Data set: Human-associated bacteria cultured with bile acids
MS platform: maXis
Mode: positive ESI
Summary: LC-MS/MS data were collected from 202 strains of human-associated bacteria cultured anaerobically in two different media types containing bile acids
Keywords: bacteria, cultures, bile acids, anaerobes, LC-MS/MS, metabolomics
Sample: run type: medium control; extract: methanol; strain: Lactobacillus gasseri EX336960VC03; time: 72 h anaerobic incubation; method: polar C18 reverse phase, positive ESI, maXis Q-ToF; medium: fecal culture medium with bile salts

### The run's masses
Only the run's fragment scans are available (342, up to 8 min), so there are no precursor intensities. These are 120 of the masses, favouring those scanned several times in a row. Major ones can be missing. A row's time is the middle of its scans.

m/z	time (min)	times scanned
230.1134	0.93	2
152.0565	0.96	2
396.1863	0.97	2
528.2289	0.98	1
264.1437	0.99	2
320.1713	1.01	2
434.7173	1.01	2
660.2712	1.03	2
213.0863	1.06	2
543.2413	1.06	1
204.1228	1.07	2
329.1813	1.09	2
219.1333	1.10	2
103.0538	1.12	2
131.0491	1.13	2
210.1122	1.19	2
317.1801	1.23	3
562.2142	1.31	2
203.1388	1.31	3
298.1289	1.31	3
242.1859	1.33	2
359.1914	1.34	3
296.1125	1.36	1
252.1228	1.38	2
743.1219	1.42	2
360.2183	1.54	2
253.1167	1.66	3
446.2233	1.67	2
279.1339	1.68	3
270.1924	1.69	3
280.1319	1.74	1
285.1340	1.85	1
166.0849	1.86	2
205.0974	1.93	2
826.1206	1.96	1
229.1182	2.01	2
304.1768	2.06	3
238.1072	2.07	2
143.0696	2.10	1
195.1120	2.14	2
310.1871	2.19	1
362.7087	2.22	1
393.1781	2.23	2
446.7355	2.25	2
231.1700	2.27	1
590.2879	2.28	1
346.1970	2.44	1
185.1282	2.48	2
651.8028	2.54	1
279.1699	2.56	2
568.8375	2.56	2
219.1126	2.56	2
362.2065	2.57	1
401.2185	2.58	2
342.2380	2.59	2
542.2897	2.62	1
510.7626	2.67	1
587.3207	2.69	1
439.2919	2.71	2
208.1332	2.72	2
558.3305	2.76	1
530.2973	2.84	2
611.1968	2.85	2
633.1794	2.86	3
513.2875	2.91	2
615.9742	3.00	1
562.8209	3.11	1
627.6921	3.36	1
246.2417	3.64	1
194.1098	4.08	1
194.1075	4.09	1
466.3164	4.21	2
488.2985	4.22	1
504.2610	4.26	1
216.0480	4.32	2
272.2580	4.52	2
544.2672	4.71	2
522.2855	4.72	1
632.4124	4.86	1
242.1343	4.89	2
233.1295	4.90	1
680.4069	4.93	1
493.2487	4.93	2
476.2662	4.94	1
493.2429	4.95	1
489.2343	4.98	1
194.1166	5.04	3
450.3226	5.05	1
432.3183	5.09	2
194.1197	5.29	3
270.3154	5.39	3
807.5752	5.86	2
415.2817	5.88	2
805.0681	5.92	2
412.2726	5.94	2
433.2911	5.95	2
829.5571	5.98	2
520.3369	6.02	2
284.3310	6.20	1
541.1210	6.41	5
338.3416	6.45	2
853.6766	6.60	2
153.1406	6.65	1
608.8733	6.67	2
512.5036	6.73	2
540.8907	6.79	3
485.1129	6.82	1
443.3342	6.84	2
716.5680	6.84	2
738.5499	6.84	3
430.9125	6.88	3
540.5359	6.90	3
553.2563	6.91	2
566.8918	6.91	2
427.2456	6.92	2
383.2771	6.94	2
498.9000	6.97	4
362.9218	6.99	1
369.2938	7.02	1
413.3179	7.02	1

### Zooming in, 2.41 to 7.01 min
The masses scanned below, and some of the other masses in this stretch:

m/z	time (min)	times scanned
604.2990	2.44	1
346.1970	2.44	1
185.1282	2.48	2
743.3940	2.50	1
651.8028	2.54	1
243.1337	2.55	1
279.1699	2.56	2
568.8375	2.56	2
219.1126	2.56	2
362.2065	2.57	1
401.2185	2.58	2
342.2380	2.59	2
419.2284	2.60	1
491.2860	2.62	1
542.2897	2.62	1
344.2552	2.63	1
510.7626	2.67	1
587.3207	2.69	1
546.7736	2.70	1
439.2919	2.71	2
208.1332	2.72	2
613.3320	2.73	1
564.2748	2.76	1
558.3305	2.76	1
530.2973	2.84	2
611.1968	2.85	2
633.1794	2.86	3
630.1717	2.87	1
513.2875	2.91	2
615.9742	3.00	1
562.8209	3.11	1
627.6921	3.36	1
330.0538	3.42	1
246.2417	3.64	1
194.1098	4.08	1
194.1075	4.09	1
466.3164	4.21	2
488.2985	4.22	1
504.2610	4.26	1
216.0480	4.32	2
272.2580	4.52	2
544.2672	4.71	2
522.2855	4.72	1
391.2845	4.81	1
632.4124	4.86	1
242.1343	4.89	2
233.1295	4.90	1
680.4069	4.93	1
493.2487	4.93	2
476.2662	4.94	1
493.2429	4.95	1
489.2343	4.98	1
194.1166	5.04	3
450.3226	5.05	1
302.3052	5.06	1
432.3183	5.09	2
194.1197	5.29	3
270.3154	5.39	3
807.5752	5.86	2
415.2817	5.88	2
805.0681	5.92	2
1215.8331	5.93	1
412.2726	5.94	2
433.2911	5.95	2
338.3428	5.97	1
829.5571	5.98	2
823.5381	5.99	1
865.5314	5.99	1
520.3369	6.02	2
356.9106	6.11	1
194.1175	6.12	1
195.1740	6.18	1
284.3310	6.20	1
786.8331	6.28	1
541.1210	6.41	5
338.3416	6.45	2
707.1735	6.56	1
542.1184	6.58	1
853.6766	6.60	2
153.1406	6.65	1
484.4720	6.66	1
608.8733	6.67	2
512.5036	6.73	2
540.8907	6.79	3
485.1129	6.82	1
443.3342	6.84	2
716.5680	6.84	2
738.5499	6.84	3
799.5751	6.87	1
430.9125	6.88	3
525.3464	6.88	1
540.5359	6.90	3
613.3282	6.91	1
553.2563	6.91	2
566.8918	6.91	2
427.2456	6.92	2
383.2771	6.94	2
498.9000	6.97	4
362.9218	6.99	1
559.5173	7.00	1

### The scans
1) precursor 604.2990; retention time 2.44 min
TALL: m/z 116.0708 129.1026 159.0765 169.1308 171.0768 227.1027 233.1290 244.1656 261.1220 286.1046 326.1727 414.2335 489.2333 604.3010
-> Tentatively beta-casochemotide-1, CC(C)C(NC(=O)C1CCCN1C(=O)C(N)Cc1ccc(O)cc1)C(=O)NC(CCC(=O)O)C(=O)N1CCCC1C(=O)O or a related isomer (C29H41N5O9, [M+H]+). Class: Polypeptides.
Peak formulas, by exact mass:
  604.3010 C29H42N5O9+ (precursor)
  489.2333 C24H33N4O7+
  414.2335 C18H32N5O6+
  244.1656 C11H22N3O3+
  233.1290 C13H17N2O2+
  227.1027 C10H15N2O4+
  171.0768 C7H11N2O3+
  159.0765 C6H11N2O3+
  129.1026 C6H13N2O+
  116.0708 C5H10NO2+

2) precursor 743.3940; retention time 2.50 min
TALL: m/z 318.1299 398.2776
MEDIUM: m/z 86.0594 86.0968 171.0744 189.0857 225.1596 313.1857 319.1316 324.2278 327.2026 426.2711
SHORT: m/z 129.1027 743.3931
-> Ion formula probably C32H55N8O12+.
Peak formulas, by exact mass:
  743.3931 C32H55N8O12+ (precursor)
  324.2278 C17H30N3O3+
  225.1596 C12H21N2O2+
  129.1027 C6H13N2O+
  86.0968 C5H12N+
  86.0594 C4H8NO+

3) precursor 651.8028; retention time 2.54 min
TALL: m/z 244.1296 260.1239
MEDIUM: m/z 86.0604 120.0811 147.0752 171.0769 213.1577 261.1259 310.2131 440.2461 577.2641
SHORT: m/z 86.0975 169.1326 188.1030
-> Small ions: 120.0811 C8H10N+, 86.0604 C4H8NO+. No formula scored well. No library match.

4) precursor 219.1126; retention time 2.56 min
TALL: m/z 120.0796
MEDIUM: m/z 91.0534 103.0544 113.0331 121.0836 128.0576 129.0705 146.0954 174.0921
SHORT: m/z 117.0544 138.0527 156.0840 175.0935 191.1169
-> The ion is C12H15N2O2+. This scan alone may not settle the call.

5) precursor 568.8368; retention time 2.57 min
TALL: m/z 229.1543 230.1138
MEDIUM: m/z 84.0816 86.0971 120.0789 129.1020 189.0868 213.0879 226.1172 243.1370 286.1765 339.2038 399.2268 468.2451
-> Small ions: 86.0971 C5H12N+, 84.0816 C5H10N+. Possible markers: 86.0971 (leucine or isoleucine immonium). No formula scored well. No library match.

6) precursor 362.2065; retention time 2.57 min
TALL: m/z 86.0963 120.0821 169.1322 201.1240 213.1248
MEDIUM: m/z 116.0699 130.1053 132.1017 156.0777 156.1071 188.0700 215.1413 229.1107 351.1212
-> Likely formula C19H27N3O4 ([M+H]+, ion C19H28N3O4+). This scan alone may not settle the call.
Peak formulas, by exact mass:
  229.1107 C14H15NO2+•
  215.1413 C13H17N3+•
  213.1248 C13H15N3+•
  201.1240 C9H17N2O3+
  188.0700 C11H10NO2+
  132.1017 C6H14NO2+
  116.0699 C5H10NO2+
  86.0963 C5H12N+

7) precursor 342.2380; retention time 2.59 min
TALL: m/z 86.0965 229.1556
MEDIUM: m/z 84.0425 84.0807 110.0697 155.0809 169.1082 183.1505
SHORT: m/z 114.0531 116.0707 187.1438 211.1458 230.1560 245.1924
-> Ion formula probably C17H32N3O4+.
Peak formulas, by exact mass:
  229.1556 C11H21N2O3+
  187.1438 C9H19N2O2+
  155.0809 C7H11N2O2+
  116.0707 C5H10NO2+
  86.0965 C5H12N+
  84.0807 C5H10N+
Candidates for C17H31N3O4 [M+H]+, with the chance of each:
  diprotin A, CCC(C)C(N)C(=O)N1CCCC1C(=O)NC(C(=O)O)C(C)CC: 0.14
  Ile-Leu-Pro, CCC(C)C(N)C(=O)NC(CC(C)C)C(=O)N1CCCC1C(=O)O: 0.08
  Leu-Pro-Ile, CCC(C)C(NC(=O)C1CCCN1C(=O)C(N)CC(C)C)C(=O)O: 0.05
  Ile-Pro-Leu, CCC(C)C(N)C(=O)N1CCCC1C(=O)NC(CC(C)C)C(=O)O: 0.04
  not listed: 0.69

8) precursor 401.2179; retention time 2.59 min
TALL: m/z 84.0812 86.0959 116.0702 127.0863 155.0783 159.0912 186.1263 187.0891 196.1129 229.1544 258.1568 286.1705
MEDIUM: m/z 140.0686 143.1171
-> Tentatively CC(C)C(NC(=O)C(N)Cc1c[nH]c2ccccc12)C(=O)N1CCCC1C(=O)O or a related isomer (C21H28N4O4, [M+H]+).
Peak formulas, by exact mass:
  229.1544 C11H21N2O3+
  196.1129 C14H14N+
  159.0912 C10H11N2+
  143.1171 C7H15N2O+
  140.0686 C5H8N4O+•
  127.0863 C6H11N2O+
  116.0702 C5H10NO2+
  86.0959 C5H12N+
  84.0812 C5H10N+
Candidates for C21H28N4O4 [M+H]+, with the chance of each:
  CC(C)C(NC(=O)C(N)Cc1c[nH]c2ccccc12)C(=O)N1CCCC1C(=O)O: 0.39
  not listed: 0.61

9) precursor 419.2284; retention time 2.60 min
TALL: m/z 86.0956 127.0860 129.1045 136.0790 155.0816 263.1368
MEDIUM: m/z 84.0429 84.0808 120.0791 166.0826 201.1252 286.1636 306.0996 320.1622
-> Likely formula C21H30N4O5 ([M+H]+, ion C21H31N4O5+). This scan alone may not settle the call.
Peak formulas, by exact mass:
  201.1252 C12H15N3+•
  166.0826 C4H12N3O4+
  155.0816 C7H11N2O2+
  127.0860 C6H11N2O+
  86.0956 C5H12N+
  84.0808 C5H10N+

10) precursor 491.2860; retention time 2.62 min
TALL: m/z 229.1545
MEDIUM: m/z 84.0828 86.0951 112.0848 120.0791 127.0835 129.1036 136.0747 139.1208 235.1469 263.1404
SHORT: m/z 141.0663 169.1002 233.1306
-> Likely formula C25H38N4O6 ([M+H]+, ion C25H39N4O6+).
Peak formulas, by exact mass:
  263.1404 C14H19N2O3+
  235.1469 C18H19+
  229.1545 C11H21N2O3+
  169.1002 C13H13+
  141.0663 C6H9N2O2+
Candidates for C25H38N4O6 [M+H]+, with the chance of each:
  tyrosyl-l-valyl-l-prolyl-l-leucine, CC(C)CC(NC(=O)C1CCCN1C(=O)C(NC(=O)C(N)Cc1ccc(O)cc1)C(C)C)C(=O)O: 0.23
  CCC(C)C(NC(=O)C1CCCN1C(=O)C(Cc1ccc(O)cc1)NC(=O)C(N)C(C)C)C(=O)O (in silico): 0.03
  not listed: 0.74

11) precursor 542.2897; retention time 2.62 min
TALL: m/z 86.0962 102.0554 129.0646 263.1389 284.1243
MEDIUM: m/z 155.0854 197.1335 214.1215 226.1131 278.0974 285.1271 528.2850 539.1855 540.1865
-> Small ions: 155.0854 C12H11+, 102.0554 C4H8NO2+, 86.0962 C5H12N+. Possible markers: 86.0962 (leucine or isoleucine immonium). No formula scored well. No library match.

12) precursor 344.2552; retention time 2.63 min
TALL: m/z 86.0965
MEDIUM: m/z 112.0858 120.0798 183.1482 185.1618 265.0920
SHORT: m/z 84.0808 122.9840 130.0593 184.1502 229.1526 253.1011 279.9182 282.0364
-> The ion is C17H34N3O4+. This scan alone may not settle the call.
Peak formulas, by exact mass:
  183.1482 C10H19N2O+
  120.0798 C8H10N+
  86.0965 C5H12N+
  84.0808 C5H10N+
Candidates for C17H33N3O4 [M+H]+, with the chance of each:
  Leu-Val-Ile, CCC(C)C(NC(=O)C(NC(=O)C(N)CC(C)C)C(C)C)C(=O)O: 0.10
  Ile-Val-Ile, CCC(C)C(N)C(=O)NC(C(=O)NC(C(=O)O)C(C)CC)C(C)C: 0.04
  Ile-Ile-Val, CCC(C)C(N)C(=O)NC(C(=O)NC(C(=O)O)C(C)C)C(C)CC: 0.04
  CCCC(N)C(=O)NC(C(=O)NC(C(=O)O)C(C)CC)C(C)CC (in silico): 0.03
  not listed: 0.79

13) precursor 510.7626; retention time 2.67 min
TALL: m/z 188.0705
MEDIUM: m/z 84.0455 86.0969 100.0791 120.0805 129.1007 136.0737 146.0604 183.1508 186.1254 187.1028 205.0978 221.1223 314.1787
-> Small ions: 120.0805 C8H10N+, 86.0969 C5H12N+. Possible markers: 120.0805 (phenylalanine immonium), 86.0969 (leucine or isoleucine immonium). No formula scored well. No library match.

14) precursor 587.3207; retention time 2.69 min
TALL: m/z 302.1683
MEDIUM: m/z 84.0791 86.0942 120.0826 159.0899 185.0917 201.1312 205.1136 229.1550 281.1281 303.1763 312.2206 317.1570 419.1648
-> Likely formula C29H42N6O7 ([M+H]+, ion C29H43N6O7+). This scan alone may not settle the call.
Peak formulas, by exact mass:
  419.1648 C18H23N6O6+
  317.1570 C11H21N6O5+
  312.2206 C20H28N2O+•
  303.1763 C11H23N6O4+
  302.1683 C8H24N5O7+
  281.1281 C17H17N2O2+
  229.1550 C11H21N2O3+
  185.0917 C8H13N2O3+

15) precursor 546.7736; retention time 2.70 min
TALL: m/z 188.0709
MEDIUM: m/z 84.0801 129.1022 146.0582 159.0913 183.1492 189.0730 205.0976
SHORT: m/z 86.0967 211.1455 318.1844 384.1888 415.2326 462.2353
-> Small ions: 159.0913 C10H11N2+, 86.0967 C5H12N+, 84.0801 C5H10N+. Possible markers: 159.0913 (tryptophan immonium). No formula scored well. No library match.

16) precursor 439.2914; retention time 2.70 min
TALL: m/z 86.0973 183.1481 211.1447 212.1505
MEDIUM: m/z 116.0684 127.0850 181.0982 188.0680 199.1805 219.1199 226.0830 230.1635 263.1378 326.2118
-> Ion formula probably C22H39N4O5+.
Peak formulas, by exact mass:
  326.2118 C21H28NO2+
  263.1378 C14H19N2O3+
  226.0830 C9H12N3O4+
  211.1447 C11H19N2O2+
  199.1805 C11H23N2O+
  183.1481 C10H19N2O+
  181.0982 C9H13N2O2+
  86.0973 C5H12N+

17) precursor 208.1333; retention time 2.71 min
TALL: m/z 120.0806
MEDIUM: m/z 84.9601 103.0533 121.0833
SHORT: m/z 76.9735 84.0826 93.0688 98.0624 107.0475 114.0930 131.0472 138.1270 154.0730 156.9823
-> The ion is C12H18NO2+. Class: Carboxylic acids and derivatives. This scan alone may not settle the call.
Peak formulas, by exact mass:
  138.1270 C9H16N+ loss of C3H2O2
  120.0806 C8H10N+ loss of C4H8O2
  103.0533 C8H7+

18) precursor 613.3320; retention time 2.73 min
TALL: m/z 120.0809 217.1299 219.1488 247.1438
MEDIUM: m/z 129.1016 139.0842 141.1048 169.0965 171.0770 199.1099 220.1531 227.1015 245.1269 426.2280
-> Small ions: 120.0809 C8H10N+. Possible markers: 120.0809 (phenylalanine immonium). No formula scored well. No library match.

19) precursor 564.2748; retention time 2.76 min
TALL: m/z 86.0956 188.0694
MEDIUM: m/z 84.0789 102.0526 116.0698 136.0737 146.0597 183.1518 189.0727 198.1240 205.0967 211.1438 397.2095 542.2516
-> Small ions: 116.0698 C5H10NO2+, 86.0956 C5H12N+. Possible markers: 86.0956 (leucine or isoleucine immonium). No formula scored well. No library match.

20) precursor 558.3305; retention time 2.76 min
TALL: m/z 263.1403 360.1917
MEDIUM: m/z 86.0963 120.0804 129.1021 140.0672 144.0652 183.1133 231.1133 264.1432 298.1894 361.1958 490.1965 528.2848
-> Tentatively CC(C)C(N)C(=O)NC(C(=O)N1CCCC1C(=O)N1CCCC1C(=O)NC(Cc1ccccc1)C(=O)O)C(C)C or a related isomer (C29H43N5O6, [M+H]+). This scan alone may not settle the call.
Peak formulas, by exact mass:
  528.2848 C27H38N5O6+ loss of C2H6
  361.1958 C14H27N5O6+•
  360.1917 C19H26N3O4+
  298.1894 C15H26N2O4+•
  263.1403 C14H19N2O3+
  231.1133 C13H15N2O2+
  183.1133 C9H15N2O2+
  144.0652 C6H10NO3+
  129.1021 C6H13N2O+
  120.0804 C8H10N+
  86.0963 C5H12N+
Candidates for C29H43N5O6 [M+H]+, with the chance of each:
  CC(C)C(N)C(=O)NC(C(=O)N1CCCC1C(=O)N1CCCC1C(=O)NC(Cc1ccccc1)C(=O)O)C(C)C: 0.36
  not listed: 0.64

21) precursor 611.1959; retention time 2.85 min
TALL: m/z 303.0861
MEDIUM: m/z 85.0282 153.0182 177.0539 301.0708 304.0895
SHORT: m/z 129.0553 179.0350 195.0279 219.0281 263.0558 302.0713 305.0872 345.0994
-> Putatively Hesperidin (C28H34O15, [M+H]+): COc1ccc(C2CC(=O)c3c(O)cc(OC4OC(COC5OC(C)C(O)C(O)C5O)C(O)C(O)C4O)cc3O2)cc1O Ambiguous: Neohesperidin (COc1ccc(C2CC(=O)c3c(O)cc(OC4OC(CO)C(O)C(O)C4OC4OC(C)C(O)C(O)C4O)cc3O2)cc1O) fits too.
Peak formulas, by exact mass:
  305.0872 C12H17O9+
  303.0861 C16H15O6+
  301.0708 C16H13O6+
  263.0558 C13H11O6+
  219.0281 C11H7O5+
  195.0279 C9H7O5+
  177.0539 C10H9O3+
  153.0182 C7H5O4+
  129.0553 C6H9O3+
  85.0282 C4H5O2+

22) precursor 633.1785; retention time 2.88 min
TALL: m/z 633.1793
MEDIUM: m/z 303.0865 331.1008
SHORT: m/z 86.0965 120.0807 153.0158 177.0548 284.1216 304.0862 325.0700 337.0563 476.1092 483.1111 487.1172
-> Elutes with scan 21, and together they fit one molecule, C28H34O15, as [M+H]+ there and [M+Na]+ here. Going by this scan only: Small ions: 120.0807 C8H10N+, 86.0965 C5H12N+. Possible markers: 86.0965 (leucine or isoleucine immonium). No formula scored well. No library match.

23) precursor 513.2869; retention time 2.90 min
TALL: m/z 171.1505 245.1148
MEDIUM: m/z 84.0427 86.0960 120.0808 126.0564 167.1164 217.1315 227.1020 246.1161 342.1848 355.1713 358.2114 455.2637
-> Small ions: 120.0808 C8H10N+, 86.0960 C5H12N+. Possible markers: 120.0808 (phenylalanine immonium), 86.0960 (leucine or isoleucine immonium). No formula scored well. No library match.

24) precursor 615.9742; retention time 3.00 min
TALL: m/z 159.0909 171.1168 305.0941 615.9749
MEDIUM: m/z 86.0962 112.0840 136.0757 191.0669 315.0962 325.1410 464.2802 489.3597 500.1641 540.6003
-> Small ions: 171.1168 C13H15+, 159.0909 C10H11N2+, 86.0962 C5H12N+. Possible markers: 159.0909 (tryptophan immonium), 86.0962 (leucine or isoleucine immonium). No formula scored well. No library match.

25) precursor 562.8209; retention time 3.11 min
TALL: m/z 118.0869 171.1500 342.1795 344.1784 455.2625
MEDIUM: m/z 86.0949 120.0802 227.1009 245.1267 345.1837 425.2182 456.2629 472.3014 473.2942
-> Small ions: 171.1500 C9H19N2O+, 120.0802 C8H10N+, 118.0869 C5H12NO2+. Possible markers: 120.0802 (phenylalanine immonium). No formula scored well. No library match.

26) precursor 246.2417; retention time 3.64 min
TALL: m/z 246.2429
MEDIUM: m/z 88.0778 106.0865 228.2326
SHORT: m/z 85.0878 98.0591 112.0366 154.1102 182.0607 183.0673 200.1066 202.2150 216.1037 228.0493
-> The ion is C14H32NO2+. This scan alone may not settle the call.

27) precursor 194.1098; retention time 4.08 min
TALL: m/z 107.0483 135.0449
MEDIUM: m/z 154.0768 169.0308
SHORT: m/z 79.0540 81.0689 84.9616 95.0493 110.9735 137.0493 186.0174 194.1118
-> No formula scored well. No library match.

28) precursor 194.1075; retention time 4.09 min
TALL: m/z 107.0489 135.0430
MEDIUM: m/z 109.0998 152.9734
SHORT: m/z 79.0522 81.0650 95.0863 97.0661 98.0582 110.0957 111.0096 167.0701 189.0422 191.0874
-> No formula scored well. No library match.

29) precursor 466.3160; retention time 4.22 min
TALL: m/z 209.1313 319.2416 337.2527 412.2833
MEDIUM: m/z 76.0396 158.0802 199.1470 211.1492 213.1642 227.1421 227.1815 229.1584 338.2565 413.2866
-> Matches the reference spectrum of glycocholic acid. Formula C26H43NO6, ion [M+H]+, structure CC(CCC(O)=NCC(=O)O)C1CCC2C3C(O)CC4CC(O)CCC4(C)C3CC(O)C12C. Compound class: Lipids and lipid-like molecules > Steroids and steroid derivatives.
Peak formulas, by exact mass:
  412.2833 C26H38NO3+ loss of 3 H2O
  337.2527 C24H33O+
  319.2416 C24H31+
  229.1584 C16H21O+
  227.1421 C16H19O+
  213.1642 C16H21+
  211.1492 C16H19+
  209.1313 C16H17+
  199.1470 C15H19+
  158.0802 C7H12NO3+ (piece *C(C)CCC(O)=NCC(=O)O)

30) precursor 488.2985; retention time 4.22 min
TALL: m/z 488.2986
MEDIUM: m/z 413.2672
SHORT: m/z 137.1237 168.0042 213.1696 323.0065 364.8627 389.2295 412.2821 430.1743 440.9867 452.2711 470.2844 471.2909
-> Elutes with scan 29, and together they fit one molecule, C26H43NO6, as [M+H]+ there and [M+Na]+ here. [M+Na]+ of C26H43NO6; probably glycocholic acid, CC(CCC(=O)NCC(=O)O)C1CCC2C3C(O)CC4CC(O)CCC4(C)C3CC(O)C12C or a near isomer.

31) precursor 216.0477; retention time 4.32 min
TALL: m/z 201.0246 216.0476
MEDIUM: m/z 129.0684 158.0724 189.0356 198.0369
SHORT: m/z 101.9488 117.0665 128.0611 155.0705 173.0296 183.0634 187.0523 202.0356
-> Likely formula C12H9NOS ([M+H]+, ion C12H10NOS+).
Peak formulas, by exact mass:
  216.0476 C12H10NOS+ (precursor)
  201.0246 C11H7NOS+•
  198.0369 C12H8NS+ loss of H2O
  173.0296 C10H7NS+•
  158.0724 C11H10O+•
  128.0611 C10H8+•
Candidates for C12H9NOS [M+H]+, with the chance of each:
  10H-phenothiazine 5-oxide, O=S1c2ccccc2Nc2ccccc21: 0.10
  not listed: 0.90

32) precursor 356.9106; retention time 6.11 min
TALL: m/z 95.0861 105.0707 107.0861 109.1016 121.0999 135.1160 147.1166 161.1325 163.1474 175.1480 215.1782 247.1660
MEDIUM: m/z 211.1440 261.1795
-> Small ions: 147.1166 C11H15+, 135.1160 C10H15+, 109.1016 C8H13+, 107.0861 C8H11+, 105.0707 C8H9+, 95.0861 C7H11+. No formula scored well. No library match.

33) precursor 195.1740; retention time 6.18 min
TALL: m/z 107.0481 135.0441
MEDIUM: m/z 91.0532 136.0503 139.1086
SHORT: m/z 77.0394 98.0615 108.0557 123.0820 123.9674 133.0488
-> The ion is C13H23O+. This scan alone may not settle the call. Some main peaks are unassigned, so the spectrum may be mixed.

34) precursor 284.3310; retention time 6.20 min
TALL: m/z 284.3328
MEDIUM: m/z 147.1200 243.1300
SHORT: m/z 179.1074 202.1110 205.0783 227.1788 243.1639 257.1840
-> Ion formula probably C19H42N+.

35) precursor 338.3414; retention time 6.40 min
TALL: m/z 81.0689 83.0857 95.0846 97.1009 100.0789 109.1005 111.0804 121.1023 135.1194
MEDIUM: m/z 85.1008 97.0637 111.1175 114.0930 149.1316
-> Likely formula C22H43NO ([M+H]+, ion C22H44NO+). Class: Fatty Acyls.
Peak formulas, by exact mass:
  149.1316 C11H17+
  111.1175 C8H15+
  111.0804 C7H11O+
  109.1005 C8H13+
  97.1009 C7H13+
  95.0846 C7H11+
  85.1008 C6H13+
  83.0857 C6H11+
  81.0689 C6H9+

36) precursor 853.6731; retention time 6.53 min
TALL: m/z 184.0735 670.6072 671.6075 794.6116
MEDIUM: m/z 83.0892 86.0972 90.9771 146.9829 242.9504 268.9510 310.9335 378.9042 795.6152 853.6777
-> A weak lead: SM 42:1;O3, C47H95N2O7P, [M+Na]+. This scan alone may not settle the call.
Peak formulas, by exact mass:
  853.6777 C47H95N2NaO7P+ (precursor)
  86.0972 C5H12N+

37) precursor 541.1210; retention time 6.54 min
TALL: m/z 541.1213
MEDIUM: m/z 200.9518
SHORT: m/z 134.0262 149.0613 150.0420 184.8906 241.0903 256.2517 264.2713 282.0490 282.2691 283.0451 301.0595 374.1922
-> No formula scored well. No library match.

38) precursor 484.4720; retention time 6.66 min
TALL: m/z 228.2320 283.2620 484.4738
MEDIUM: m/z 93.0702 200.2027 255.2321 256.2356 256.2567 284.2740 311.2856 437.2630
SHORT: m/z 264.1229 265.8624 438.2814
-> Ion formula probably C30H62NO3+.
Peak formulas, by exact mass:
  484.4738 C30H62NO3+ (precursor)
  283.2620 C18H35O2+
  255.2321 C16H31O2+
  228.2320 C14H30NO+
  93.0702 C7H9+

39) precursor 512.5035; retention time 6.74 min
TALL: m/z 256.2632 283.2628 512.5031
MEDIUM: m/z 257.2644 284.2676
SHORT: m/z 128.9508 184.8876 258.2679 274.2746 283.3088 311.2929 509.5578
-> The ion is C32H66NO3+. This scan alone may not settle the call.
Peak formulas, by exact mass:
  512.5031 C32H66NO3+ (precursor)
  283.2628 C18H35O2+
  274.2746 C16H36NO2+
  256.2632 C16H34NO+

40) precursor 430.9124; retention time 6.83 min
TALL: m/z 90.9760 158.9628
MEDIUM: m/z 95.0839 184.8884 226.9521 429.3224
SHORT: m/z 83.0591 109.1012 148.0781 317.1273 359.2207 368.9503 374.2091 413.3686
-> Reads as salt cluster ion.

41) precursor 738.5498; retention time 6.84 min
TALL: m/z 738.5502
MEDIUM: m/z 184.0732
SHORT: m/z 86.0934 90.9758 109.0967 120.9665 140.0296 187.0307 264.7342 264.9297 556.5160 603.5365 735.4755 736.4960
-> Ion formula probably C41H77N3O6P+. This scan alone may not settle the call.

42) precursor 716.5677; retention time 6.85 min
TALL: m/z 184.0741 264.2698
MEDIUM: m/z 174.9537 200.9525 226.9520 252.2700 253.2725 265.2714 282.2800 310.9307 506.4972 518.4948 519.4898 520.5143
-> No formula scored well. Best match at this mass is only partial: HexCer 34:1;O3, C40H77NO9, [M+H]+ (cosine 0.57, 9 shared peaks).

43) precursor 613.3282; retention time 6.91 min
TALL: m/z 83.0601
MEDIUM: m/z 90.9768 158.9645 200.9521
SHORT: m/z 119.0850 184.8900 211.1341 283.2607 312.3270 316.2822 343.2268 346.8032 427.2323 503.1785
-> Ion formula probably C34H37N12+. This scan alone may not settle the call.
Peak formulas, by exact mass:
  119.0850 C9H11+
  83.0601 C4H7N2+

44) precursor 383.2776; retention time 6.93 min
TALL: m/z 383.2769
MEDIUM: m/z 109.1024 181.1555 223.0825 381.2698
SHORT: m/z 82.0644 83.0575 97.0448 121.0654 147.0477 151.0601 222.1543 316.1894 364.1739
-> Ion formula probably C22H39O5+. This scan alone may not settle the call.

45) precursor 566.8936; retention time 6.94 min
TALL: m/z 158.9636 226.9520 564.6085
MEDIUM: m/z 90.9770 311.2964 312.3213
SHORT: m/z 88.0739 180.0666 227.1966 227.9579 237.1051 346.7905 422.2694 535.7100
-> Reads as inorganic or metal-containing ion. This scan alone may not settle the call.

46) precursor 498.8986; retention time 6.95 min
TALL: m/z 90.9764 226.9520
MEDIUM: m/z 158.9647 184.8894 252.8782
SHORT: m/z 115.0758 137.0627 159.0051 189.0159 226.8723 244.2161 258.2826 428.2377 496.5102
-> Reads as salt cluster ion. This scan alone may not settle the call.

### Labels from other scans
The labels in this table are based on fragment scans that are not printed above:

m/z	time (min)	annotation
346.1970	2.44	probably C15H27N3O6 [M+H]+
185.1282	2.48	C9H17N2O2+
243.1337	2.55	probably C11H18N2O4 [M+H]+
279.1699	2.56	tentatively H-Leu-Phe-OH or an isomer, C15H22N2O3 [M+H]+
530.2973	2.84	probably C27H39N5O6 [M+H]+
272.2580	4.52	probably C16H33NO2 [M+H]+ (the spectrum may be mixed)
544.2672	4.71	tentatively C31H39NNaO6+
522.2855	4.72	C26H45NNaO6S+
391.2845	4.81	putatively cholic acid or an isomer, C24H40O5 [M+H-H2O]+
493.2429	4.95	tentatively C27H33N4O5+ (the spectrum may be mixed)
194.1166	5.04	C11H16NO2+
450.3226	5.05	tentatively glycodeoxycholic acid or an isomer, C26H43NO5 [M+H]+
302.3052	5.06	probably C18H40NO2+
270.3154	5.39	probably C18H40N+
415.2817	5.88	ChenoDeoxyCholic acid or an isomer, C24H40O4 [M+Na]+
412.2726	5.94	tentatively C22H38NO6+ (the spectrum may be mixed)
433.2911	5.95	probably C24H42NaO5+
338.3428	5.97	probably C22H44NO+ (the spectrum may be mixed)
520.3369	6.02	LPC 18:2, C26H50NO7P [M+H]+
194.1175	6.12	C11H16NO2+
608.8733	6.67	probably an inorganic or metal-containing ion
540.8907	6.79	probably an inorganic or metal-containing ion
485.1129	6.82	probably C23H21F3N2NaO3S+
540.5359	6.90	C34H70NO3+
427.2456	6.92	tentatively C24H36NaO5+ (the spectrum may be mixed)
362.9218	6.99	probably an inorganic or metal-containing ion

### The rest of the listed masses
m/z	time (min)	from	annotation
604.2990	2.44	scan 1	tentatively beta-casochemotide-1 or an isomer, C29H41N5O9 [M+H]+
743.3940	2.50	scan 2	tentatively C32H55N8O12+
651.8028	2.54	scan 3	unknown
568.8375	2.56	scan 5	unknown
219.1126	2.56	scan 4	probably C12H15N2O2+
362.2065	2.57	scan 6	probably C19H27N3O4 [M+H]+
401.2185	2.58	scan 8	tentatively CC(C)C(NC(=O)C(N)Cc1c[nH]c2ccccc12)C(=O)N1CCCC1C(=O)O or an isomer, C21H28N4O4 [M+H]+
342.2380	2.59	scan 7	tentatively C17H32N3O4+
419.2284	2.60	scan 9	probably C21H30N4O5 [M+H]+
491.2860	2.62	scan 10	probably C25H38N4O6 [M+H]+
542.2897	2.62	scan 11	unknown
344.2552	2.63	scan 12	probably C17H34N3O4+
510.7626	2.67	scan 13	unknown
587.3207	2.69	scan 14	probably C29H42N6O7 [M+H]+
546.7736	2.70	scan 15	unknown
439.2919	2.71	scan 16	tentatively C22H39N4O5+
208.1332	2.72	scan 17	probably C12H18NO2+
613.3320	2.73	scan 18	unknown
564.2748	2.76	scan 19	unknown
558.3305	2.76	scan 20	tentatively CC(C)C(N)C(=O)NC(C(=O)N1CCCC1C(=O)N1CCCC1C(=O)NC(Cc1ccccc1)C(=O)O)C(C)C or an isomer, C29H43N5O6 [M+H]+
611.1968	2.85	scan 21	putatively Hesperidin or an isomer, C28H34O15 [M+H]+
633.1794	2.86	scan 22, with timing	probably [M+Na]+ of the molecule that gives 611.1968 (putatively Hesperidin or an isomer)
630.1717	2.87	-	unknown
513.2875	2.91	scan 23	unknown
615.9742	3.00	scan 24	unknown
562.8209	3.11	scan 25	unknown
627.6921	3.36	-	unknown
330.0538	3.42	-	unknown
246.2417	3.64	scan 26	probably C14H32NO2+
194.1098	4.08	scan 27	unknown
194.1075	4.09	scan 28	unknown
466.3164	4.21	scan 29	putatively glycocholic acid, C26H43NO6 [M+H]+
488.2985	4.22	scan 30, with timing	probably [M+Na]+ of the molecule that gives 466.3164 (putatively glycocholic acid)
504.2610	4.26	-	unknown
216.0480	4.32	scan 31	probably C12H9NOS [M+H]+
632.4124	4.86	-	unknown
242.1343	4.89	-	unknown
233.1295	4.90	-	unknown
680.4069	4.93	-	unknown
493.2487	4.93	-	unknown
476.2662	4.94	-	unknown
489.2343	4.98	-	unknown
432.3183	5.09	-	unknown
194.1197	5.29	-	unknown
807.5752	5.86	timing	probably [2M+Na]+ of the molecule that gives 415.2817 (ChenoDeoxyCholic acid or an isomer)
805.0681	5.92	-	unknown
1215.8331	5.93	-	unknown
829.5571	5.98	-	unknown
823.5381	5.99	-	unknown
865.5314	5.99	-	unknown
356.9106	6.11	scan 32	unknown
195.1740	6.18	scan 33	probably C13H23O+ (the spectrum may be mixed)
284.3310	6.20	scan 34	tentatively C19H42N+
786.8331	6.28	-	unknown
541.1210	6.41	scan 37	unknown
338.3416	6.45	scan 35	probably C22H43NO [M+H]+
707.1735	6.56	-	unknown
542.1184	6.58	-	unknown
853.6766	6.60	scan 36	tentatively SM 42:1;O3, C47H95N2O7P [M+Na]+
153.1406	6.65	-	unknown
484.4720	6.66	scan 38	tentatively C30H62NO3+
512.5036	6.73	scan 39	probably C32H66NO3+
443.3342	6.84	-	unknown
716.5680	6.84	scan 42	unknown
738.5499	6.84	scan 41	tentatively C41H77N3O6P+
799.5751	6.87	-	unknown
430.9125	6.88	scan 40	probably a salt cluster ion
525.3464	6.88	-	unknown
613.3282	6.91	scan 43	tentatively C34H37N12+
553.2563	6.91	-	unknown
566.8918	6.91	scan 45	probably an inorganic or metal-containing ion
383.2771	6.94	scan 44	tentatively C22H39O5+
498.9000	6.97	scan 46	probably a salt cluster ion
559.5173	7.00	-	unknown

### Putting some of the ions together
- At 2.85 min, 2 masses probably come from one molecule, putatively Hesperidin or an isomer (C28H34O15): 611.1968 [M+H]+ and 633.1794 [M+Na]+.
- At 4.21 min, 2 masses probably come from one molecule, putatively glycocholic acid (C26H43NO6): 466.3164 [M+H]+ and 488.2985 [M+Na]+.
- At 5.88 min, 2 masses probably come from one molecule, ChenoDeoxyCholic acid or an isomer (C24H40O4): 415.2817 [M+Na]+ and 807.5752 [2M+Na]+.